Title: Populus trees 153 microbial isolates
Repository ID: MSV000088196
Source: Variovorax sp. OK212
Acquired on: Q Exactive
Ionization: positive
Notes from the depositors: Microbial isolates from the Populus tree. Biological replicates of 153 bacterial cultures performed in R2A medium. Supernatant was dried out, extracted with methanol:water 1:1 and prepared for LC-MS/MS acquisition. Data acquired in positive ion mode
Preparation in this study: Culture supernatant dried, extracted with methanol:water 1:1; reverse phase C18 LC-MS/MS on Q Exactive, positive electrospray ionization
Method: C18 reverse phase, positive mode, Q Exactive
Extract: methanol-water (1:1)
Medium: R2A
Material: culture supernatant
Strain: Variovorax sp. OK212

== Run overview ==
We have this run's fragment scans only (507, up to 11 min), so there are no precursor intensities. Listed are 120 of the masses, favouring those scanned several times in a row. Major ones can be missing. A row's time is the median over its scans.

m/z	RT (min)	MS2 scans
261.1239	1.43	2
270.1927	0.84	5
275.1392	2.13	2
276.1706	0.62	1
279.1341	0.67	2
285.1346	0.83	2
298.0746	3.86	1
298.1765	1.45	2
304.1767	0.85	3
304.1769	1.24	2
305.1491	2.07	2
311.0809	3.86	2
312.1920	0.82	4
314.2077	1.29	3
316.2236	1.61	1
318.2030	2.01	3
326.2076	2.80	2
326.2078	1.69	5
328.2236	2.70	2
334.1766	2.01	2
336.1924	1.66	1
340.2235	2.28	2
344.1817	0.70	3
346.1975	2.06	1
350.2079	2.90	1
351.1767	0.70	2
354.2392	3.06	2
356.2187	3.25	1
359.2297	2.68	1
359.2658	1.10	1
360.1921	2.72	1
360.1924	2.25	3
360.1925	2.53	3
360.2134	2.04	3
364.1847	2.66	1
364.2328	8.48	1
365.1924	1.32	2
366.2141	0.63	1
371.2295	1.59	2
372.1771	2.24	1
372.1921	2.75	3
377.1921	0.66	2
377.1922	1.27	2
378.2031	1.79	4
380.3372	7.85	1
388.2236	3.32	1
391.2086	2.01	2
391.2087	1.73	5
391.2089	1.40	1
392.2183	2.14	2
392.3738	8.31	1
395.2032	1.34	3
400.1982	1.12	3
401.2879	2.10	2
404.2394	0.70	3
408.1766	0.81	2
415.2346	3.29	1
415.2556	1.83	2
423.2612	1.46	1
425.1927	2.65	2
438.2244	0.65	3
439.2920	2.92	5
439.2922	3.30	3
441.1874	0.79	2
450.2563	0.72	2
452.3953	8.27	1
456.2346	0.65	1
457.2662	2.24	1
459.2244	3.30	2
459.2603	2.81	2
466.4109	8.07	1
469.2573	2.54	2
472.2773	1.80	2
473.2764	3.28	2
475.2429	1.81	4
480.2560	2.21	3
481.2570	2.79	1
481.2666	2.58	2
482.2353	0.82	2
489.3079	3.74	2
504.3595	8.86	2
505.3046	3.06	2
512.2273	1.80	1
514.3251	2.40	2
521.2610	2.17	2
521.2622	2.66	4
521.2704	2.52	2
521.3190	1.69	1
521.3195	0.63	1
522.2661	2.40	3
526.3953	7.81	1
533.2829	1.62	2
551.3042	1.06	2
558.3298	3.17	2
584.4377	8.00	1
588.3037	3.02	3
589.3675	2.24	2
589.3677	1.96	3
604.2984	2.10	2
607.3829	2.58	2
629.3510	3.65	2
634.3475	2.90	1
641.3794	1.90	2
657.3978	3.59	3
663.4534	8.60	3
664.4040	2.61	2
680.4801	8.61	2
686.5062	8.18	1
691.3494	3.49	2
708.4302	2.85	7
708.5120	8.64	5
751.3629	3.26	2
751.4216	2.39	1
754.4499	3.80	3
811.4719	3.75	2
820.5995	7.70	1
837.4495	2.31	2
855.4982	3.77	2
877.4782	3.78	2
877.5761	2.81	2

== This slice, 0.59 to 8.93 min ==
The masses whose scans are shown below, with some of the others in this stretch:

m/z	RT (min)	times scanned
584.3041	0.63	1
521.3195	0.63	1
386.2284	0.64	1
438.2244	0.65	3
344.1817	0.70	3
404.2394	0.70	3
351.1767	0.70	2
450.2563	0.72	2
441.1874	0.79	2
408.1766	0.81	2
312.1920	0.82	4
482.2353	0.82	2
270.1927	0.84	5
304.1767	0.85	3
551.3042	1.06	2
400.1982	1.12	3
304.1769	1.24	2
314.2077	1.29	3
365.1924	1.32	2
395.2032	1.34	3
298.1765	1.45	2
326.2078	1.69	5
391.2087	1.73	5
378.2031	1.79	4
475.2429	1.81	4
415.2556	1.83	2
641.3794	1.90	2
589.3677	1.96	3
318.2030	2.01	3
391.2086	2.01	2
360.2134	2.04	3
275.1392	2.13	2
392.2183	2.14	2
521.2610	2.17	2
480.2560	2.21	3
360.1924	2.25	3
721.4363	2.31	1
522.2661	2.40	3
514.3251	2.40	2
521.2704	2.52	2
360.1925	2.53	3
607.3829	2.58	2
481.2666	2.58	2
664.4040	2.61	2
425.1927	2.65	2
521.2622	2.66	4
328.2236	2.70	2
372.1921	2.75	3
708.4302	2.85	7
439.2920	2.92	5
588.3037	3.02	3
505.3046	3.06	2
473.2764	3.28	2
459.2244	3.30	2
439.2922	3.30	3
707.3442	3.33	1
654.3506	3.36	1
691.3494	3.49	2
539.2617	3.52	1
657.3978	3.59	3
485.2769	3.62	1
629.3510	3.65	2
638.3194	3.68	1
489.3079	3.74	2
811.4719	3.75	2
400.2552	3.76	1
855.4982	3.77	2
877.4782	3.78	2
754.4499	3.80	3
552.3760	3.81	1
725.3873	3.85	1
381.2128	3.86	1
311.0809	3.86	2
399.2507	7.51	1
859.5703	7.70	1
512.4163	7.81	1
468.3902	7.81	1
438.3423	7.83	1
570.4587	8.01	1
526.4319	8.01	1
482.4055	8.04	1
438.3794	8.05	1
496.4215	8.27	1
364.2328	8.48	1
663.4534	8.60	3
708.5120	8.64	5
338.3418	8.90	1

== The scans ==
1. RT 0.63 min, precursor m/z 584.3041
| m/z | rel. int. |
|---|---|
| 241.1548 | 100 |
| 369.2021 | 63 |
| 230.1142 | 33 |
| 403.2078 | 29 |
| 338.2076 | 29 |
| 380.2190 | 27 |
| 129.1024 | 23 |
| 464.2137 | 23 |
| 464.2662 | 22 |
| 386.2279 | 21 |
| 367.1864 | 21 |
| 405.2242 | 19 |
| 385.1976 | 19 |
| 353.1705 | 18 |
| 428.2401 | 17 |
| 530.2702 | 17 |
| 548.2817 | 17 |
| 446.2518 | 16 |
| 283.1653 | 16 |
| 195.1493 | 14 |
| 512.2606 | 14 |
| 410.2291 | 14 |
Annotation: Best ion formula, uncertain: C25H42N7O9+. Estimated probability 0.53.
Annotated peaks:
  548.2817 C25H38N7O7+ loss of 2 H2O
  530.2702 C22H38N6O9+•
  464.2137 C21H30N5O7+ loss of C4H12N2O2
  428.2401 C20H34N3O7+ loss of C5H8N4O2
  410.2291 C20H32N3O6+ loss of C5H10N4O3
  386.2279 C18H32N3O6+ loss of C7H10N4O3
  385.1976 C18H29N2O7+ loss of C7H13N5O2
  380.2190 C19H30N3O5+
  369.2021 C18H29N2O6+
  367.1864 C18H27N2O6+
  353.1705 C17H25N2O6+
  338.2076 C17H28N3O4+
  283.1653 C14H23N2O4+
  241.1548 C12H21N2O3+
  195.1493 C11H19N2O+
  129.1024 C6H13N2O+

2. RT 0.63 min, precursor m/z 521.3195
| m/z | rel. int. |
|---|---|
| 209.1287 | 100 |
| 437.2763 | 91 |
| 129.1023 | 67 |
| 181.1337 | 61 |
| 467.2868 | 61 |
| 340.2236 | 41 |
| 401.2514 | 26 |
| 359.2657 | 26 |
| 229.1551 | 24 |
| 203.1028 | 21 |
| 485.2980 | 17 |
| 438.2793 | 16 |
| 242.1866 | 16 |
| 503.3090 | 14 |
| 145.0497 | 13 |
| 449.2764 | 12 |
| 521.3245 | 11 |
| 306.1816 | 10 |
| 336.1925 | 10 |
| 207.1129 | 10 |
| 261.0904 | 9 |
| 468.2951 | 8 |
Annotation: Best ion formula, uncertain: C23H45N4O9+. Estimated probability 0.78.
Annotated peaks:
  521.3245 precursor
  503.3090 C23H43N4O8+ loss of H2O
  485.2980 C23H41N4O7+ loss of 2 H2O
  467.2868 C23H39N4O6+ loss of 3 H2O
  401.2514 C19H35N3O6+•
  359.2657 C17H35N4O4+ loss of C6H10O5
  340.2236 C17H30N3O4+ loss of C6H15NO5
  261.0904 C18H13O2+
  242.1866 C12H24N3O2+
  229.1551 C11H21N2O3+
  209.1287 C11H17N2O2+
  207.1129 C11H15N2O2+
  203.1028 C8H15N2O4+
  181.1337 C10H17N2O+
  145.0497 C6H9O4+
  129.1023 C6H13N2O+

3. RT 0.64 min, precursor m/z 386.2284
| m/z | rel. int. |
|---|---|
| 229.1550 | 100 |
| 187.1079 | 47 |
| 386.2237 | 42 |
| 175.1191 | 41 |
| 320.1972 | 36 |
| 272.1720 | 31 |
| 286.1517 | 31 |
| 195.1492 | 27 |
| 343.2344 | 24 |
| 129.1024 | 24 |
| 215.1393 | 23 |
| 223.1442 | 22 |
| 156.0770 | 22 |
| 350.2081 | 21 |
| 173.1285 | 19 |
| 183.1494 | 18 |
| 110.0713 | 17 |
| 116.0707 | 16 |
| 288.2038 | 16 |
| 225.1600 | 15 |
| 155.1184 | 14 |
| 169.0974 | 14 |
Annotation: Best ion formula, uncertain: C18H32N3O6+. Another ion of the same compound would help confirm this. Estimated probability 0.77.
Annotated peaks:
  350.2081 C18H28N3O4+ loss of 2 H2O
  320.1972 C17H26N3O3+
  286.1517 C13H22N2O5+•
  229.1550 C11H21N2O3+ loss of C7H11NO3
  225.1600 C12H21N2O2+ loss of C6H11NO4
  223.1442 C12H19N2O2+ loss of C6H13NO4
  215.1393 C10H19N2O3+ loss of C8H13NO3
  195.1492 C11H19N2O+ loss of C7H13NO5
  187.1079 C8H15N2O3+ loss of C10H17NO3
  183.1494 C10H19N2O+
  173.1285 C8H17N2O2+
  169.0974 C8H13N2O2+
  156.0770 C6H10N3O2+
  155.1184 C8H15N2O+
  129.1024 C6H13N2O+
  116.0707 C5H10NO2+
  110.0713 C5H8N3+

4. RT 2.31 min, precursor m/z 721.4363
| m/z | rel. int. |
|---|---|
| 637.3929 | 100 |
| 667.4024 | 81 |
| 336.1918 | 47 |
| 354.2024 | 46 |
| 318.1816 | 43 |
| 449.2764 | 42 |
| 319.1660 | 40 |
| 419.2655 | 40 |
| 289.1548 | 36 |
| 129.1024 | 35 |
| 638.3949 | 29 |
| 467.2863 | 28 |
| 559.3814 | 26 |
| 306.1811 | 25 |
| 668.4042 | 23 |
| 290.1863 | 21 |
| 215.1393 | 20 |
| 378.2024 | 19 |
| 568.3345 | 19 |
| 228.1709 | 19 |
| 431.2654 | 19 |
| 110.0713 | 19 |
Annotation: Formula candidates: C32H61N6O12+, score 0.42. Small ions: 129.1024 C6H13N2O+, 110.0713 C5H8N3+.

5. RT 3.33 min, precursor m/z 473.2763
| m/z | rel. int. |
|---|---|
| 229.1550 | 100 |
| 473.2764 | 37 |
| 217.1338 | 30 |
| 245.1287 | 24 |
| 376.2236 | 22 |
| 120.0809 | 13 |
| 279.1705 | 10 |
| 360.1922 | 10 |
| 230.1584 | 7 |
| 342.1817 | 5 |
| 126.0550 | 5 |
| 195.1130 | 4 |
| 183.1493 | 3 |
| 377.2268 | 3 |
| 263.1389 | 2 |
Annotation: C25H37N4O5+; most likely C25H36N4O5 as [M+H]+. No structure assigned. Estimated probability 0.98. Likely class: Polypeptides.
Annotated peaks:
  473.2764 precursor
  376.2236 C20H30N3O4+ loss of C5H7NO
  360.1922 C19H26N3O4+ loss of C6H11NO
  342.1817 C19H24N3O3+ loss of C6H13NO2
  279.1705 C15H23N2O3+ loss of C10H14N2O2
  245.1287 C14H17N2O2+
  229.1550 C11H21N2O3+
  217.1338 C13H17N2O+
  195.1130 C10H15N2O2+
  126.0550 C6H8NO2+
  120.0809 C8H10N+
Ranked candidates for C25H36N4O5 [M+H]+:
  CCC(C)C(NC(=O)C1CCCN1C(=O)C(Cc1ccccc1)NC(=O)C1CCCN1)C(=O)O (in silico) (0.19)
  CC(C)CC(NC(=O)C1CCCN1C(=O)C(Cc1ccccc1)NC(=O)C1CCCN1)C(=O)O (in silico) (0.03)
  not listed (0.78)

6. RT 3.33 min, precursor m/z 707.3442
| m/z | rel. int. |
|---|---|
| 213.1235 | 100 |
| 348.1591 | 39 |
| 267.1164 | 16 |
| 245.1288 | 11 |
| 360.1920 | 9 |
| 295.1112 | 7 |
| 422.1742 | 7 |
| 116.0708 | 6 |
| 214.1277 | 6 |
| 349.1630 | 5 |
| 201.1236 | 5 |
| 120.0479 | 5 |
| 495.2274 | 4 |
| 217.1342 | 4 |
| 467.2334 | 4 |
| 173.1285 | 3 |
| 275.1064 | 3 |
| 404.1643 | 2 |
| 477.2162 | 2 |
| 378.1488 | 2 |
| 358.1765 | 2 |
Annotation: C33H51N6O9S+; most likely C33H50N6O9S as [M+H]+. No structure assigned. Estimated probability 0.90. Likely class: Polypeptides.
Annotated peaks:
  422.1742 C20H28N3O5S+
  245.1288 C14H17N2O2+
  217.1342 C13H17N2O+
  213.1235 C10H17N2O3+
  201.1236 C9H17N2O3+
  120.0479 C4H10NOS+
  116.0708 C5H10NO2+
Ranked candidates for C33H50N6O9S [M+H]+:
  CC(C)C(NC(=O)C(N)C(C)O)C(=O)NC(CCS(C)=O)C(=O)NC(Cc1ccccc1)C(=O)N1CCCC1C(=O)N1CCCC1C(=O)O (in silico) (0.11)
  not listed (0.89)

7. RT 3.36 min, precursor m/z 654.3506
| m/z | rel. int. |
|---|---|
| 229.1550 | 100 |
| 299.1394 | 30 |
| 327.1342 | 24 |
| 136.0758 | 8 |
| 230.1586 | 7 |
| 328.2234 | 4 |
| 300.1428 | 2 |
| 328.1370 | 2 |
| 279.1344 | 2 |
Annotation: Ion formula C34H48N5O8+; adduct and structure open. Estimated probability 0.98. Likely class: Carboxylic acids and derivatives.
Annotated peaks:
  328.2234 C16H30N3O4+
  327.1342 C18H19N2O4+
  299.1394 C17H19N2O3+
  229.1550 C11H21N2O3+
  136.0758 C8H10NO+

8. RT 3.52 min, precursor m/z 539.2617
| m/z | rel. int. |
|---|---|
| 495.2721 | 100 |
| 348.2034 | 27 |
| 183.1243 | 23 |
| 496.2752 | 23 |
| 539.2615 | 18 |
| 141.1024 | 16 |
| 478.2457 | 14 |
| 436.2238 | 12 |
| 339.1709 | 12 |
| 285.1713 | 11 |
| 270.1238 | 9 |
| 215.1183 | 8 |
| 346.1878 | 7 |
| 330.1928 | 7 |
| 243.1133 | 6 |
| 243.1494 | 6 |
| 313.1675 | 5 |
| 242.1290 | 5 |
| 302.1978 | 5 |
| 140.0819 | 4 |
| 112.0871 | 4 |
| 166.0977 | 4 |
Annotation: C27H35N6O6+; most likely C27H34N6O6 as [M+H]+. No structure assigned. Estimated probability 0.95. Likely class: Carboxylic acids and derivatives.
Annotated peaks:
  539.2615 precursor
  495.2721 C26H35N6O4+ loss of CO2
  478.2457 C26H32N5O4+ loss of CH3NO2
  436.2238 C25H30N3O4+ loss of C2H5N3O2
  348.2034 C17H26N5O3+ loss of C10H9NO3
  346.1878 C17H24N5O3+ loss of C10H11NO3
  339.1709 C20H23N2O3+
  330.1928 C17H24N5O2+
  302.1978 C16H24N5O+
  285.1713 C16H21N4O+
  270.1238 C15H16N3O2+
  243.1494 C15H19N2O+
  243.1133 C14H15N2O2+
  242.1290 C14H16N3O+
  215.1183 C13H15N2O+
  183.1243 C8H15N4O+
  166.0977 C8H12N3O+
  141.1024 C7H13N2O+
  140.0819 C6H10N3O+
  112.0871 C5H10N3+

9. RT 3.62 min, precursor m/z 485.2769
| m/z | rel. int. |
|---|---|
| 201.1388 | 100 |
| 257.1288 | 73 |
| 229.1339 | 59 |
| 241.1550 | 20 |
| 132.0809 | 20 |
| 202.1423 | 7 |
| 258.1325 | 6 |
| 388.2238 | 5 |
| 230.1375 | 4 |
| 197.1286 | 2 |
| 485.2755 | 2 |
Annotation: C26H37N4O5+; most likely C26H36N4O5 as [M+H]+. No structure assigned. Estimated probability 0.95. Likely class: Carboxylic acids and derivatives.
Annotated peaks:
  485.2755 precursor
  388.2238 C21H30N3O4+ loss of C5H7NO
  257.1288 C15H17N2O2+
  241.1550 C12H21N2O3+
  229.1339 C14H17N2O+
  201.1388 C13H17N2+
  132.0809 C9H10N+

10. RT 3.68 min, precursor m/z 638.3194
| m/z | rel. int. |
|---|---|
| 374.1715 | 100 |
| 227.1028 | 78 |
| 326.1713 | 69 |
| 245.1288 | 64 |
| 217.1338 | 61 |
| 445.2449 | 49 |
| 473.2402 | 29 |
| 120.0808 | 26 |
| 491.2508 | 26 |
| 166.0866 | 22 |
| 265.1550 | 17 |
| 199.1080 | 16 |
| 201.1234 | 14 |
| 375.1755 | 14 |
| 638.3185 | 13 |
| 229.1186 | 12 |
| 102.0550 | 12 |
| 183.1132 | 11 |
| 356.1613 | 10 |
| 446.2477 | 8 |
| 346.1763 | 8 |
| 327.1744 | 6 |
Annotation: C33H44N5O8+; most likely C33H43N5O8 as [M+H]+. No structure assigned. Estimated probability 1.00.
Annotated peaks:
  638.3185 precursor
  491.2508 C24H35N4O7+ loss of C9H9NO
  473.2402 C24H33N4O6+ loss of C9H11NO2
  445.2449 C23H33N4O5+ loss of C10H11NO3
  374.1715 C19H24N3O5+
  356.1613 C19H22N3O4+
  346.1763 C18H24N3O4+
  326.1713 C15H24N3O5+
  265.1550 C14H21N2O3+
  245.1288 C14H17N2O2+
  229.1186 C10H17N2O4+
  227.1028 C10H15N2O4+
  217.1338 C13H17N2O+
  201.1234 C9H17N2O3+
  199.1080 C9H15N2O3+
  183.1132 C9H15N2O2+
  166.0866 C9H12NO2+
  120.0808 C8H10N+
  102.0550 C4H8NO2+
Ranked candidates for C33H43N5O8 [M+H]+:
  CC(C)C(NC(=O)C(CCC(=O)O)NC(=O)C1CCCN1C(=O)C(N)Cc1ccccc1)C(=O)NC(Cc1ccccc1)C(=O)O (in silico) (0.22)
  not listed (0.78)

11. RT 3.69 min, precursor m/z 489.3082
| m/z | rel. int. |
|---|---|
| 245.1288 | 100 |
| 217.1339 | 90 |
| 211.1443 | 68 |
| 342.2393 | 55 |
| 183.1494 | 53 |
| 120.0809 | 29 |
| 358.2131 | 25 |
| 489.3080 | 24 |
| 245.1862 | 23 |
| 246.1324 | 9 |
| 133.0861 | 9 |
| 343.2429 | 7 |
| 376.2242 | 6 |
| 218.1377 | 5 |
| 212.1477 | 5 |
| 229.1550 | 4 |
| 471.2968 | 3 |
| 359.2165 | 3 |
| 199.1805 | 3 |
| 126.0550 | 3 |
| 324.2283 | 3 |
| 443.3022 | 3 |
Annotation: C26H41N4O5+; most likely C26H40N4O5 as [M+H]+. No structure assigned. Estimated probability 1.00. Likely class: Polypeptides.
Annotated peaks:
  489.3080 precursor
  376.2242 C20H30N3O4+ loss of C6H11NO
  358.2131 C20H28N3O3+ loss of C6H13NO2
  342.2393 C17H32N3O4+ loss of C9H9NO
  245.1862 C12H25N2O3+
  245.1288 C14H17N2O2+
  217.1339 C13H17N2O+
  211.1443 C11H19N2O2+
  183.1494 C10H19N2O+
  120.0809 C8H10N+

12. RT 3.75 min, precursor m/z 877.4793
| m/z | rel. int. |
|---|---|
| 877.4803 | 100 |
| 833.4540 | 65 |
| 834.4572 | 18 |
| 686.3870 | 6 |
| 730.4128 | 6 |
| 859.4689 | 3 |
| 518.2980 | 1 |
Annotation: C43H66N8NaO10+; most likely C43H66N8O10 as [M+Na]+. No structure assigned. Estimated probability 0.97.

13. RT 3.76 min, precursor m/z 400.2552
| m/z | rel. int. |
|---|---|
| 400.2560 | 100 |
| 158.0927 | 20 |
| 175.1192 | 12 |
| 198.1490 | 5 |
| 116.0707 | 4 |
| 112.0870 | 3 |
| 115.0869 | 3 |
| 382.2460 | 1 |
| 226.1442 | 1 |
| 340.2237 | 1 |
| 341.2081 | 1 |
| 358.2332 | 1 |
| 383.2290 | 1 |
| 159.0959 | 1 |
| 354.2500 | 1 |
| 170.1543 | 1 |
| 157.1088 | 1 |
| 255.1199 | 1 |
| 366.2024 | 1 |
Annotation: C18H34N5O5+; most likely C18H33N5O5 as [M+H]+. No structure assigned. Estimated probability 0.97. Likely class: Carboxylic acids and derivatives.
Annotated peaks:
  400.2560 precursor
  382.2460 C18H32N5O4+ loss of H2O
  358.2332 C17H32N3O5+ loss of CH2N2
  341.2081 C17H29N2O5+ loss of CH5N3
  340.2237 C17H30N3O4+ loss of CH4N2O
  226.1442 C12H20NO3+ loss of C6H14N4O2
  198.1490 C11H20NO2+
  175.1192 C6H15N4O2+
  158.0927 C6H12N3O2+
  116.0707 C5H10NO2+
  115.0869 C5H11N2O+
  112.0870 C5H10N3+

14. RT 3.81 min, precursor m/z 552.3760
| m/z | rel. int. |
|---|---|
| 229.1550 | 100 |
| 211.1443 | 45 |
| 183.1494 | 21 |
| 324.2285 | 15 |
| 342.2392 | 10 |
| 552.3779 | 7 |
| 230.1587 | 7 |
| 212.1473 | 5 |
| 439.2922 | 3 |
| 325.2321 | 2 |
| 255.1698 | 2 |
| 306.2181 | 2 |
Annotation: C28H50N5O6+; most likely C28H49N5O6 as [M+H]+. No structure assigned. Estimated probability 0.98. Likely class: Carboxylic acids and derivatives.
Annotated peaks:
  552.3779 precursor
  342.2392 C17H32N3O4+
  324.2285 C17H30N3O3+
  229.1550 C11H21N2O3+
  211.1443 C11H19N2O2+
  183.1494 C10H19N2O+
Ranked candidates for C28H49N5O6 [M+H]+:
  CC(C)CC(N)C(=O)N1CCCC1C(=O)NC(CC(C)C)C(=O)N1CCCC1C(=O)NC(CC(C)C)C(=O)O (0.33)
  CCC(C)C(N)C(=O)N1CCCC1C(=O)NC(C(=O)N1CCCC1C(=O)NC(C(=O)O)C(C)CC)C(C)CC (in silico) (0.10)
  not listed (0.57)

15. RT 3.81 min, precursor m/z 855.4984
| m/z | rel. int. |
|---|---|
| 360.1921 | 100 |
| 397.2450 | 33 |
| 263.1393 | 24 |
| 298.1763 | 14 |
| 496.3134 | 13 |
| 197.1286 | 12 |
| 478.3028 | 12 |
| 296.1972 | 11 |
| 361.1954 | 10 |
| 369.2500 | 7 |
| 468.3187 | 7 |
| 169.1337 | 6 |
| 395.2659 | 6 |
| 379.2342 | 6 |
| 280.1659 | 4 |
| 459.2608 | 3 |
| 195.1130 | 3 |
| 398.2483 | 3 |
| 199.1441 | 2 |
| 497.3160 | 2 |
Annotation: Comes out with scan 12, and the two masses fit one molecule, C43H66N8O10, as [M+Na]+ there and [M+H]+ here. [M+H]+ of C43H66N8O10; a weak lead is CC(C)C(NC(=O)C(NC(=O)C1CCCN1C(=O)C(N)C(C)O)C(C)C)C(=O)NC(C(=O)N1CCCC1C(=O)N1CCCC1C(=O)NC(Cc1ccccc1)C(=O)O)C(C)C or something close to it. Estimated probability 0.63. Likely class: Polypeptides.
Annotated peaks:
  298.1763 C14H24N3O4+
  296.1972 C15H26N3O3+
  280.1659 C14H22N3O3+
  263.1393 C14H19N2O3+
  197.1286 C10H17N2O2+
  169.1337 C9H17N2O+

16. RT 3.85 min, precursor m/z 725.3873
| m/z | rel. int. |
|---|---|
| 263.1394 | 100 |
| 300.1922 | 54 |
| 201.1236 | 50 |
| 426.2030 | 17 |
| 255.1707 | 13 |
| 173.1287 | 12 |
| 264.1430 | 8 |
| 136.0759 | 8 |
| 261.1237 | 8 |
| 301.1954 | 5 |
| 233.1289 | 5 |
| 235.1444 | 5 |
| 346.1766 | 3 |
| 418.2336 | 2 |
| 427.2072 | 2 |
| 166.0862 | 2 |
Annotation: C37H53N6O9+; most likely C37H52N6O9 as [M+H]+. No structure assigned. Estimated probability 0.98. Likely class: Carboxylic acids and derivatives.
Annotated peaks:
  426.2030 C23H28N3O5+
  300.1922 C14H26N3O4+
  263.1394 C14H19N2O3+
  261.1237 C14H17N2O3+
  255.1707 C13H23N2O3+
  235.1444 C13H19N2O2+
  233.1289 C13H17N2O2+
  201.1236 C9H17N2O3+
  173.1287 C8H17N2O2+
  136.0759 C8H10NO+
Ranked candidates for C37H52N6O9 [M+H]+:
  CC(C)CC(NC(=O)C(N)CO)C(=O)NC(C(=O)NC(Cc1ccc(O)cc1)C(=O)N1CCCC1C(=O)NC(Cc1ccccc1)C(=O)O)C(C)C (in silico) (0.10)
  not listed (0.90)

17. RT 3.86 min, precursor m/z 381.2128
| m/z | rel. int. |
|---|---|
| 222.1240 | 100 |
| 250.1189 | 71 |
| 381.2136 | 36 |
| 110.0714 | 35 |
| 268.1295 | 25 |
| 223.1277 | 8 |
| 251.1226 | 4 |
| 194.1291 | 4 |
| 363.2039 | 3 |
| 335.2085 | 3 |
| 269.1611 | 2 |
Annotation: C18H29N4O5+; most likely C18H28N4O5 as [M+H]+. No structure assigned. Estimated probability 0.99. Likely class: Carboxylic acids and derivatives.
Annotated peaks:
  381.2136 precursor
  268.1295 C12H18N3O4+ loss of C6H11NO
  250.1189 C12H16N3O3+ loss of C6H13NO2
  222.1240 C11H16N3O2+ loss of C7H13NO3
  194.1291 C10H16N3O+ loss of C8H13NO4
  110.0714 C5H8N3+

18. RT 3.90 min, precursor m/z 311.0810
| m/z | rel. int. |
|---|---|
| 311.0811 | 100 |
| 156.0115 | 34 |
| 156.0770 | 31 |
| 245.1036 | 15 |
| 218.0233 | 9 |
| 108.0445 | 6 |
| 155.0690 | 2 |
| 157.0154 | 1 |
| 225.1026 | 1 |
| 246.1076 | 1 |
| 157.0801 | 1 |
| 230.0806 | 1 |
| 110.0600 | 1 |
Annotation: Level 2: Sulfadimethoxine | C12H14N4O4S | [M+H]+ | COc1cc(NS(=O)(=O)c2ccc(N)cc2)nc(OC)n1. (Benzene and substituted derivatives).
Annotated peaks:
  311.0811 precursor
  245.1036 C12H13N4O2+ loss of H2O2S
  218.0233 C6H8N3O4S+ (*S(=O)(=O)Nc1cc(OC)nc(OC)n1)
  156.0770 C6H10N3O2+ (*Nc1cc(OC)nc(OC)n1)
  156.0115 C6H6NO2S+ (*S(=O)(=O)c1ccc(N)cc1)
  108.0445 C6H6NO+

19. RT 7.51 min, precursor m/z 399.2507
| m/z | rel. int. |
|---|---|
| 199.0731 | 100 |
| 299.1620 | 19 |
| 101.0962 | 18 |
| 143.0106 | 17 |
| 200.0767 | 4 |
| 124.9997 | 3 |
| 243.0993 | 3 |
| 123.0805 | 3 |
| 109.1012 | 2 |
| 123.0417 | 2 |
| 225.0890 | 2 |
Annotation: [M+H]+ of C18H39O7P. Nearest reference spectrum Tri(butoxyethyl)phosphate, CCCCOCCOP(=O)(OCCOCCCC)OCCOCCCC; the fit is partial, so an isomer is as likely. (Organic phosphoric acids and derivatives).
Annotated peaks:
  299.1620 C12H28O6P+ loss of C6H12O
  243.0993 C8H20O6P+ loss of C10H20O
  225.0890 C8H18O5P+ loss of C10H22O2
  199.0731 C6H16O5P+
  143.0106 C2H8O5P+
  124.9997 C2H6O4P+

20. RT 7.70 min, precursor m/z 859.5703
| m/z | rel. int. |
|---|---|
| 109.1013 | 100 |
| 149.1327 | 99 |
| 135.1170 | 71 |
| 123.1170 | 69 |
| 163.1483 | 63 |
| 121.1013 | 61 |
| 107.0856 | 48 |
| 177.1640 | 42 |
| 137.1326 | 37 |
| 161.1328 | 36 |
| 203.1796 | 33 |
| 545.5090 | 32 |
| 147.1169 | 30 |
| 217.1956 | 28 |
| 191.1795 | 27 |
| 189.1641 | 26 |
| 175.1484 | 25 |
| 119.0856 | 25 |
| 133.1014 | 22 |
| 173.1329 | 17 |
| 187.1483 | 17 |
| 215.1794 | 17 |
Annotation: Small ions: 173.1329 C13H17+, 163.1483 C12H19+, 161.1328 C12H17+, 149.1327 C11H17+, 147.1169 C11H15+, 137.1326 C10H17+, 135.1170 C10H15+, 133.1014 C10H13+, 123.1170 C9H15+, 121.1013 C9H13+, 119.0856 C9H11+, 109.1013 C8H13+, 107.0856 C8H11+.

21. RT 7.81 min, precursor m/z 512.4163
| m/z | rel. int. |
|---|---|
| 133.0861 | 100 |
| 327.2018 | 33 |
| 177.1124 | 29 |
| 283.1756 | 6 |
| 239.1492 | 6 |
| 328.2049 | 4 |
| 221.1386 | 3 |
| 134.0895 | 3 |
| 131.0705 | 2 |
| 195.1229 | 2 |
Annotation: C26H58NO8+; most likely C26H54O8 as [M+NH4]+. No structure assigned. Estimated probability 0.96. Likely class: Organooxygen compounds.
Annotated peaks:
  327.2018 C14H31O8+ loss of C12H27N
  283.1756 C12H27O7+
  239.1492 C10H23O6+
  177.1124 C8H17O4+
  133.0861 C6H13O3+
Ranked candidates for C26H54O8 [M+NH4]+:
  Dodecylheptaglycol, CCCCCCCCCCCCOCCOCCOCCOCCOCCOCCOCCO (0.38)
  CCCCCCCCCCC(C)OCCOCCOCCOCCOCCOCCOCCO (in silico) (0.04)
  CCCCCCCC(CCCC)OCCOCCOCCOCCOCCOCCOCCO (0.04)
  not listed (0.54)

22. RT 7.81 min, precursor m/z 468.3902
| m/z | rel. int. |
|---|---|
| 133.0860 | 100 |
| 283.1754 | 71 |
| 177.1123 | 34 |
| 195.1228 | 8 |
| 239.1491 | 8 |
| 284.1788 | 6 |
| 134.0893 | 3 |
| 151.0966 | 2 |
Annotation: C24H54NO7+; most likely C24H50O7 as [M+NH4]+. No structure assigned. Estimated probability 0.96. Likely class: Organooxygen compounds.
Annotated peaks:
  283.1754 C12H27O7+ loss of C12H27N
  239.1491 C10H23O6+
  195.1228 C8H19O5+

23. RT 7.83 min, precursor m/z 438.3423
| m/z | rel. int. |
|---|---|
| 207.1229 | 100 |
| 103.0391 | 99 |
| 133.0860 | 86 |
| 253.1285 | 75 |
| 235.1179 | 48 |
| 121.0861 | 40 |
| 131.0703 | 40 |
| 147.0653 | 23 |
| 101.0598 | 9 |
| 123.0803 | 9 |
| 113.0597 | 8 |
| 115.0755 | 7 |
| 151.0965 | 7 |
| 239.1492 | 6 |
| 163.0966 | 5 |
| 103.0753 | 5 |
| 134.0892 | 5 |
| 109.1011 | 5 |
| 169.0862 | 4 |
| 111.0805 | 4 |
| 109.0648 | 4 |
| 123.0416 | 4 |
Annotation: C22H48NO7+; most likely C22H44O7 as [M+NH4]+. No structure assigned. Estimated probability 0.87. Likely class: Carboxylic acids and derivatives.
Annotated peaks:
  253.1285 C10H21O7+ loss of C12H27N
  239.1492 C10H23O6+ loss of C12H25NO
  235.1179 C10H19O6+
  207.1229 C9H19O5+
  169.0862 C9H13O3+
  163.0966 C7H15O4+
  151.0965 C6H15O4+
  147.0653 C6H11O4+
  133.0860 C6H13O3+
  131.0703 C6H11O3+
  123.0803 C8H11O+
  121.0861 C5H13O3+
  115.0755 C6H11O2+
  113.0597 C6H9O2+
  111.0805 C7H11O+
  109.1011 C8H13+
  109.0648 C7H9O+
  103.0753 C5H11O2+
  103.0391 C4H7O3+
  101.0598 C5H9O2+
Ranked candidates for C22H44O7 [M+NH4]+:
  3,6,9,12,15-Pentaoxaheptacosanoicacid, CCCCCCCCCCCCOCCOCCOCCOCCOCC(=O)O (0.15)
  CCCCCCCCCCCCOC(=O)COCCOCCOCCOCCO (in silico) (0.04)
  not listed (0.81)

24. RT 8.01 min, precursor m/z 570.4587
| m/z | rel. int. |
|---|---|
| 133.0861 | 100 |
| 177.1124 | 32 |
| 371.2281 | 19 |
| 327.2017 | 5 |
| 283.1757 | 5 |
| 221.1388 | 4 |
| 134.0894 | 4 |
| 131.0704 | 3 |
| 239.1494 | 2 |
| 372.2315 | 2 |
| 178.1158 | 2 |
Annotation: C29H64NO9+; most likely C29H60O9 as [M+NH4]+. No structure assigned. Estimated probability 0.92. Likely class: Organooxygen compounds.
Annotated peaks:
  371.2281 C16H35O9+ loss of C13H29N
  327.2017 C14H31O8+
  283.1757 C12H27O7+
  221.1388 C10H21O5+
  177.1124 C8H17O4+
  133.0861 C6H13O3+
Ranked candidates for C29H60O9 [M+NH4]+:
  CCCCCCCCCCCC(C)OCCOCCOCCOCCOCCOCCOCCOCCO (0.27)
  CCCCCCCCCCCCCOCCOCCOCCOCCOCCOCCOCCOCCO (0.18)
  not listed (0.55)

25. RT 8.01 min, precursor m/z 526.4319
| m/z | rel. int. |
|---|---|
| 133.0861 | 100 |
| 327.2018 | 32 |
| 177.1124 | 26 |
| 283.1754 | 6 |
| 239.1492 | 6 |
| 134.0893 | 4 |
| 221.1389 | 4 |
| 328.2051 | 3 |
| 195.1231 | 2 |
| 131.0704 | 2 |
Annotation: C27H60NO8+; most likely C27H56O8 as [M+NH4]+. No structure assigned. Estimated probability 0.98. Likely class: Organooxygen compounds.
Annotated peaks:
  327.2018 C14H31O8+ loss of C13H29N
  283.1754 C12H27O7+
  239.1492 C10H23O6+
Ranked candidates for C27H56O8 [M+NH4]+:
  CCCCCCCCCCCCCOCCOCCOCCOCCOCCOCCOCCO (0.17)
  CCCCCCCCCCCC(C)OCCOCCOCCOCCOCCOCCOCCO (in silico) (0.09)
  not listed (0.74)

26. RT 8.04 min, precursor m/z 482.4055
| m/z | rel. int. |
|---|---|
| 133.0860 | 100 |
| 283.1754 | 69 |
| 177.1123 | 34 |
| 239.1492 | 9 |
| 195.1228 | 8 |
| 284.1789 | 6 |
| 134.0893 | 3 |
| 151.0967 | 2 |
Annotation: C25H56NO7+; most likely C25H52O7 as [M+NH4]+. No structure assigned. Estimated probability 0.90. Likely class: Organooxygen compounds.
Annotated peaks:
  283.1754 C12H27O7+ loss of C13H29N
  239.1492 C10H23O6+
  195.1228 C8H19O5+
Ranked candidates for C25H52O7 [M+NH4]+:
  CCCCCCCCCCCCCOCCOCCOCCOCCOCCOCCO (0.24)
  CCCCCCCCCCCC(C)OCCOCCOCCOCCOCCOCCO (in silico) (0.08)
  not listed (0.68)

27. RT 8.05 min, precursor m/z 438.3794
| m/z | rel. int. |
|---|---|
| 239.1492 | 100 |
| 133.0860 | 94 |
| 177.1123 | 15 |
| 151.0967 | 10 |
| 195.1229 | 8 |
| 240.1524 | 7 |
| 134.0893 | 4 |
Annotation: C23H52NO6+; most likely C23H48O6 as [M+NH4]+. No structure assigned. Estimated probability 0.92. Likely class: Organooxygen compounds.
Annotated peaks:
  239.1492 C10H23O6+ loss of C13H29N
  195.1229 C8H19O5+
  151.0967 C6H15O4+
Ranked candidates for C23H48O6 [M+NH4]+:
  2-[2-[2-[2-(2-tridecoxyethoxy)ethoxy]ethoxy]ethoxy]ethanol, CCCCCCCCCCCCCOCCOCCOCCOCCOCCO (0.13)
  CCCCCCCCCCCC(C)OCCOCCOCCOCCOCCO (in silico) (0.12)
  not listed (0.75)

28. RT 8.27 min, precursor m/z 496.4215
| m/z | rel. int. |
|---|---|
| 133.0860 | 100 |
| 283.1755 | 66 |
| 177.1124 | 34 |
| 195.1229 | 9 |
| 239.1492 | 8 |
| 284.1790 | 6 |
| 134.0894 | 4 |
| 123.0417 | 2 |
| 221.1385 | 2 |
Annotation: C26H58NO7+; most likely C26H54O7 as [M+NH4]+. No structure assigned. Estimated probability 0.96. Likely class: Organooxygen compounds.
Annotated peaks:
  283.1755 C12H27O7+
  239.1492 C10H23O6+
  195.1229 C8H19O5+
Ranked candidates for C26H54O7 [M+NH4]+:
  3,6,9,12,15,18-Hexaoxadotriacontan-1-ol, CCCCCCCCCCCCCCOCCOCCOCCOCCOCCOCCO (0.43)
  CCCCCCCCCCCCC(C)OCCOCCOCCOCCOCCOCCO (in silico) (0.07)
  not listed (0.50)

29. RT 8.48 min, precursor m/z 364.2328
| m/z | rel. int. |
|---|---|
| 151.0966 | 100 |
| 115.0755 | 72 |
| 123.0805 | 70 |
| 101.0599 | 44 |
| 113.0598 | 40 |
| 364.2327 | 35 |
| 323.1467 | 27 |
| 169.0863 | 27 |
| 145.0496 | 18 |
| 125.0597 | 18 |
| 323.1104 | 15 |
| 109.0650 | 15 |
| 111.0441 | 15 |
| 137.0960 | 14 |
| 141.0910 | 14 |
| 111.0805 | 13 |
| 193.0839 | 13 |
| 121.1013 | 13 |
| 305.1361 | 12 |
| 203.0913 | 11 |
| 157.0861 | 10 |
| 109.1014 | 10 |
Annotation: C17H34NO7+; most likely C17H30O7 as [M+NH4]+. No structure assigned. Estimated probability 0.86.
Annotated peaks:
  364.2327 precursor
  203.0913 C9H15O5+ loss of C8H19NO2
  169.0863 C9H13O3+
  157.0861 C8H13O3+
  151.0966 C6H15O4+
  145.0496 C6H9O4+
  141.0910 C8H13O2+
  137.0960 C9H13O+
  125.0597 C7H9O2+
  123.0805 C8H11O+
  121.1013 C9H13+
  115.0755 C6H11O2+
  113.0598 C6H9O2+
  111.0805 C7H11O+
  111.0441 C6H7O2+
  109.1014 C8H13+
  109.0650 C7H9O+
  101.0599 C5H9O2+

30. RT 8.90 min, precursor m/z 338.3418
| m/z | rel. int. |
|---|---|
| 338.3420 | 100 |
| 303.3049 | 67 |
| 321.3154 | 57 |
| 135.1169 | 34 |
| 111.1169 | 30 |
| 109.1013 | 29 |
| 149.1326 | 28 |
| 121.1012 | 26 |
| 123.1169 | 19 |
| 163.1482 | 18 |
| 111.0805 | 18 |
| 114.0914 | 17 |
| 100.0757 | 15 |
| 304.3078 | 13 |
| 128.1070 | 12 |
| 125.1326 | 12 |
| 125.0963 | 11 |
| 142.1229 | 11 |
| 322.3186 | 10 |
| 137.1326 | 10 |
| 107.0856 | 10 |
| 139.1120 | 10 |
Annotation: [M+H]+ of FA 22:1 amide, C22H43NO; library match, given at the level the spectrum supports. Class: fatty acid amide.
Annotated peaks:
  338.3420 precursor
  321.3154 C22H41O+ loss of NH3
  303.3049 C22H39+ loss of H2O + NH3
  163.1482 C12H19+
  149.1326 C11H17+
  142.1229 C8H16NO+ loss of C14H28
  139.1120 C9H15O+ loss of C13H29N
  137.1326 C10H17+
  135.1169 C10H15+
  128.1070 C7H14NO+
  125.1326 C9H17+
  123.1169 C9H15+
  121.1012 C9H13+
  114.0914 C6H12NO+
  111.1169 C8H15+
  109.1013 C8H13+

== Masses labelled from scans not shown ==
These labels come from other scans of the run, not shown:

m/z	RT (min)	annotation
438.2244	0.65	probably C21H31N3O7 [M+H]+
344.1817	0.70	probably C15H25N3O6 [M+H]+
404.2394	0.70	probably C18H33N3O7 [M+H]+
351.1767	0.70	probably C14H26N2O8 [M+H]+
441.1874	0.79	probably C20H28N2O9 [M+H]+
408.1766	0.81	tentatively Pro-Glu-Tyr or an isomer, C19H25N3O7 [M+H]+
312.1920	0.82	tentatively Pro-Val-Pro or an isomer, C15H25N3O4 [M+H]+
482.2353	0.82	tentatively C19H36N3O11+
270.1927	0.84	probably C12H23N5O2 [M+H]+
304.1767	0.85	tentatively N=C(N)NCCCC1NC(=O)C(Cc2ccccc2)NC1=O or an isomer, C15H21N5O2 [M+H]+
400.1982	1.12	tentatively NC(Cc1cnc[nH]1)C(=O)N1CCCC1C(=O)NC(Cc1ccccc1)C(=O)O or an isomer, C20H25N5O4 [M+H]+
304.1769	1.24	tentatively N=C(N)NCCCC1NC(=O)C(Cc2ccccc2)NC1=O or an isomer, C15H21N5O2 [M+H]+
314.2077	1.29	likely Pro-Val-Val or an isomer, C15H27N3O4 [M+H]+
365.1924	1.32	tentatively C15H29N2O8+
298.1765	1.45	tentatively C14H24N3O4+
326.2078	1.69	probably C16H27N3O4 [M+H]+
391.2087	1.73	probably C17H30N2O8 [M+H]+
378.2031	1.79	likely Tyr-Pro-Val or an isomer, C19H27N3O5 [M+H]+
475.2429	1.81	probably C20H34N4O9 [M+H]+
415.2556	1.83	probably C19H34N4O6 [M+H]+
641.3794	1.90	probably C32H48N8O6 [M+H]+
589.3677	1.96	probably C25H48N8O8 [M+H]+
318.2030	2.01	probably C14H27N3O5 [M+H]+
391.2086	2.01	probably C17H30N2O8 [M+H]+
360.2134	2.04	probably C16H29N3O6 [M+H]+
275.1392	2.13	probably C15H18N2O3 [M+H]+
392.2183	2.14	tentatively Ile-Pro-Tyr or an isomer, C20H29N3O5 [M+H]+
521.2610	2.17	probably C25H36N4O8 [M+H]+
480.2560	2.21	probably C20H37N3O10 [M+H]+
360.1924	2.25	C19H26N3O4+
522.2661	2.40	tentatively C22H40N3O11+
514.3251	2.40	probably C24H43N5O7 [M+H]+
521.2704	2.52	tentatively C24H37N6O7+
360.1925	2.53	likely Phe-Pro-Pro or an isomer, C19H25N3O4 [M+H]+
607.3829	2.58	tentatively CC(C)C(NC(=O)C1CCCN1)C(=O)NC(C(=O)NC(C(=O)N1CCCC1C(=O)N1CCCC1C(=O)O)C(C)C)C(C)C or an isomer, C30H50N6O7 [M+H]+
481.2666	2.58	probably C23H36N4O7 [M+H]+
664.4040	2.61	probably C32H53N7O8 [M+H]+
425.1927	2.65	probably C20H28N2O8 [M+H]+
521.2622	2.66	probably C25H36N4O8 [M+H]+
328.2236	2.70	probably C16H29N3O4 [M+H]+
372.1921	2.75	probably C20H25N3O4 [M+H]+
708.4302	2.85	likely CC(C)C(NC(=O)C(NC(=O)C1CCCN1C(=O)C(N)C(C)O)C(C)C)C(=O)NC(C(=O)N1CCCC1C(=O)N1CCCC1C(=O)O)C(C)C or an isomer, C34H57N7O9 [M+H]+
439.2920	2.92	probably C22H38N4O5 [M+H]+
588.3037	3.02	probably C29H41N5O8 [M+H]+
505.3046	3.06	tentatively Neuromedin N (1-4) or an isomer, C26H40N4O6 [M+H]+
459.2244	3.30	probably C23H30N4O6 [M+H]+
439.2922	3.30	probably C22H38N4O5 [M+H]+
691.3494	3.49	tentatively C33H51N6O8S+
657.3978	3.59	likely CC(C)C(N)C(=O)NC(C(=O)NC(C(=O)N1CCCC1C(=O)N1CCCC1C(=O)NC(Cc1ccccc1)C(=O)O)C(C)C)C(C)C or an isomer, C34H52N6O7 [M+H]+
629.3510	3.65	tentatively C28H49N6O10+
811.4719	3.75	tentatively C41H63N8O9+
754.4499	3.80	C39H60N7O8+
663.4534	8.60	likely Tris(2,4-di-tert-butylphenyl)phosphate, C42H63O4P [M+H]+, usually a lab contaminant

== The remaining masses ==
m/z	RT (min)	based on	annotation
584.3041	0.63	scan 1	tentatively C25H42N7O9+
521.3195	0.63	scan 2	tentatively C23H45N4O9+
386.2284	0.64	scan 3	tentatively C18H32N3O6+
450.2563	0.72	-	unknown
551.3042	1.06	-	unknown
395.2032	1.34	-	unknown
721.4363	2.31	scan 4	unknown
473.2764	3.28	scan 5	probably C25H36N4O5 [M+H]+
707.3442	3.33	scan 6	probably C33H50N6O9S [M+H]+
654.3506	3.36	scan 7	C34H48N5O8+
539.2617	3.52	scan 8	probably C27H34N6O6 [M+H]+
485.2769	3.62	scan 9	probably C26H36N4O5 [M+H]+
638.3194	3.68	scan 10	probably C33H43N5O8 [M+H]+
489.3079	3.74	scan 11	probably C26H40N4O5 [M+H]+
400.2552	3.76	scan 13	probably C18H33N5O5 [M+H]+
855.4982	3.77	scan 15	tentatively CC(C)C(NC(=O)C(NC(=O)C1CCCN1C(=O)C(N)C(C)O)C(C)C)C(=O)NC(C(=O)N1CCCC1C(=O)N1CCCC1C(=O)NC(Cc1ccccc1)C(=O)O)C(C)C or an isomer, C43H66N8O10 [M+H]+
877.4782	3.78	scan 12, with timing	probably [M+Na]+ of the molecule that gives 855.4982 (C43H66N8O10)
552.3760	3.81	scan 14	probably C28H49N5O6 [M+H]+
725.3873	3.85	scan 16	probably C37H52N6O9 [M+H]+
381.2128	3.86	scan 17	probably C18H28N4O5 [M+H]+
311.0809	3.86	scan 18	putatively Sulfadimethoxine, C12H14N4O4S [M+H]+, often an added standard
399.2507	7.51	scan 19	tentatively Tri(butoxyethyl)phosphate or an isomer, C18H39O7P [M+H]+, usually a lab contaminant
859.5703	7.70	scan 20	unknown
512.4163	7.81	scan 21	probably C26H54O8 [M+NH4]+, in a PEG-type series, so probably a contaminant
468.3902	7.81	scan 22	probably C24H50O7 [M+NH4]+, in a PEG-type series, so probably a contaminant
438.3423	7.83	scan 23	probably C22H44O7 [M+NH4]+, in a PEG-type series, so probably a contaminant
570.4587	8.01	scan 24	probably C29H60O9 [M+NH4]+
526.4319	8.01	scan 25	probably C27H56O8 [M+NH4]+
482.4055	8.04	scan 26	probably C25H52O7 [M+NH4]+
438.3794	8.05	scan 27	probably C23H48O6 [M+NH4]+
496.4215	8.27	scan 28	probably C26H54O7 [M+NH4]+, in a PEG-type series, so probably a contaminant
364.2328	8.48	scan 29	probably C17H30O7 [M+NH4]+
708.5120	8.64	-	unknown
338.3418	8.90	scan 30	putatively FA 22:1 amide, C22H43NO [M+H]+, usually a lab contaminant

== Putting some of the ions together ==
- At 3.77 min, 2 masses probably come from one molecule, tentatively CC(C)C(NC(=O)C(NC(=O)C1CCCN1C(=O)C(N)C(C)O)C(C)C)C(=O)NC(C(=O)N1CCCC1C(=O)N1CCCC1C(=O)NC(Cc1ccccc1)C(=O)O)C(C)C or an isomer (C43H66N8O10): 855.4982 [M+H]+ and 877.4782 [M+Na]+.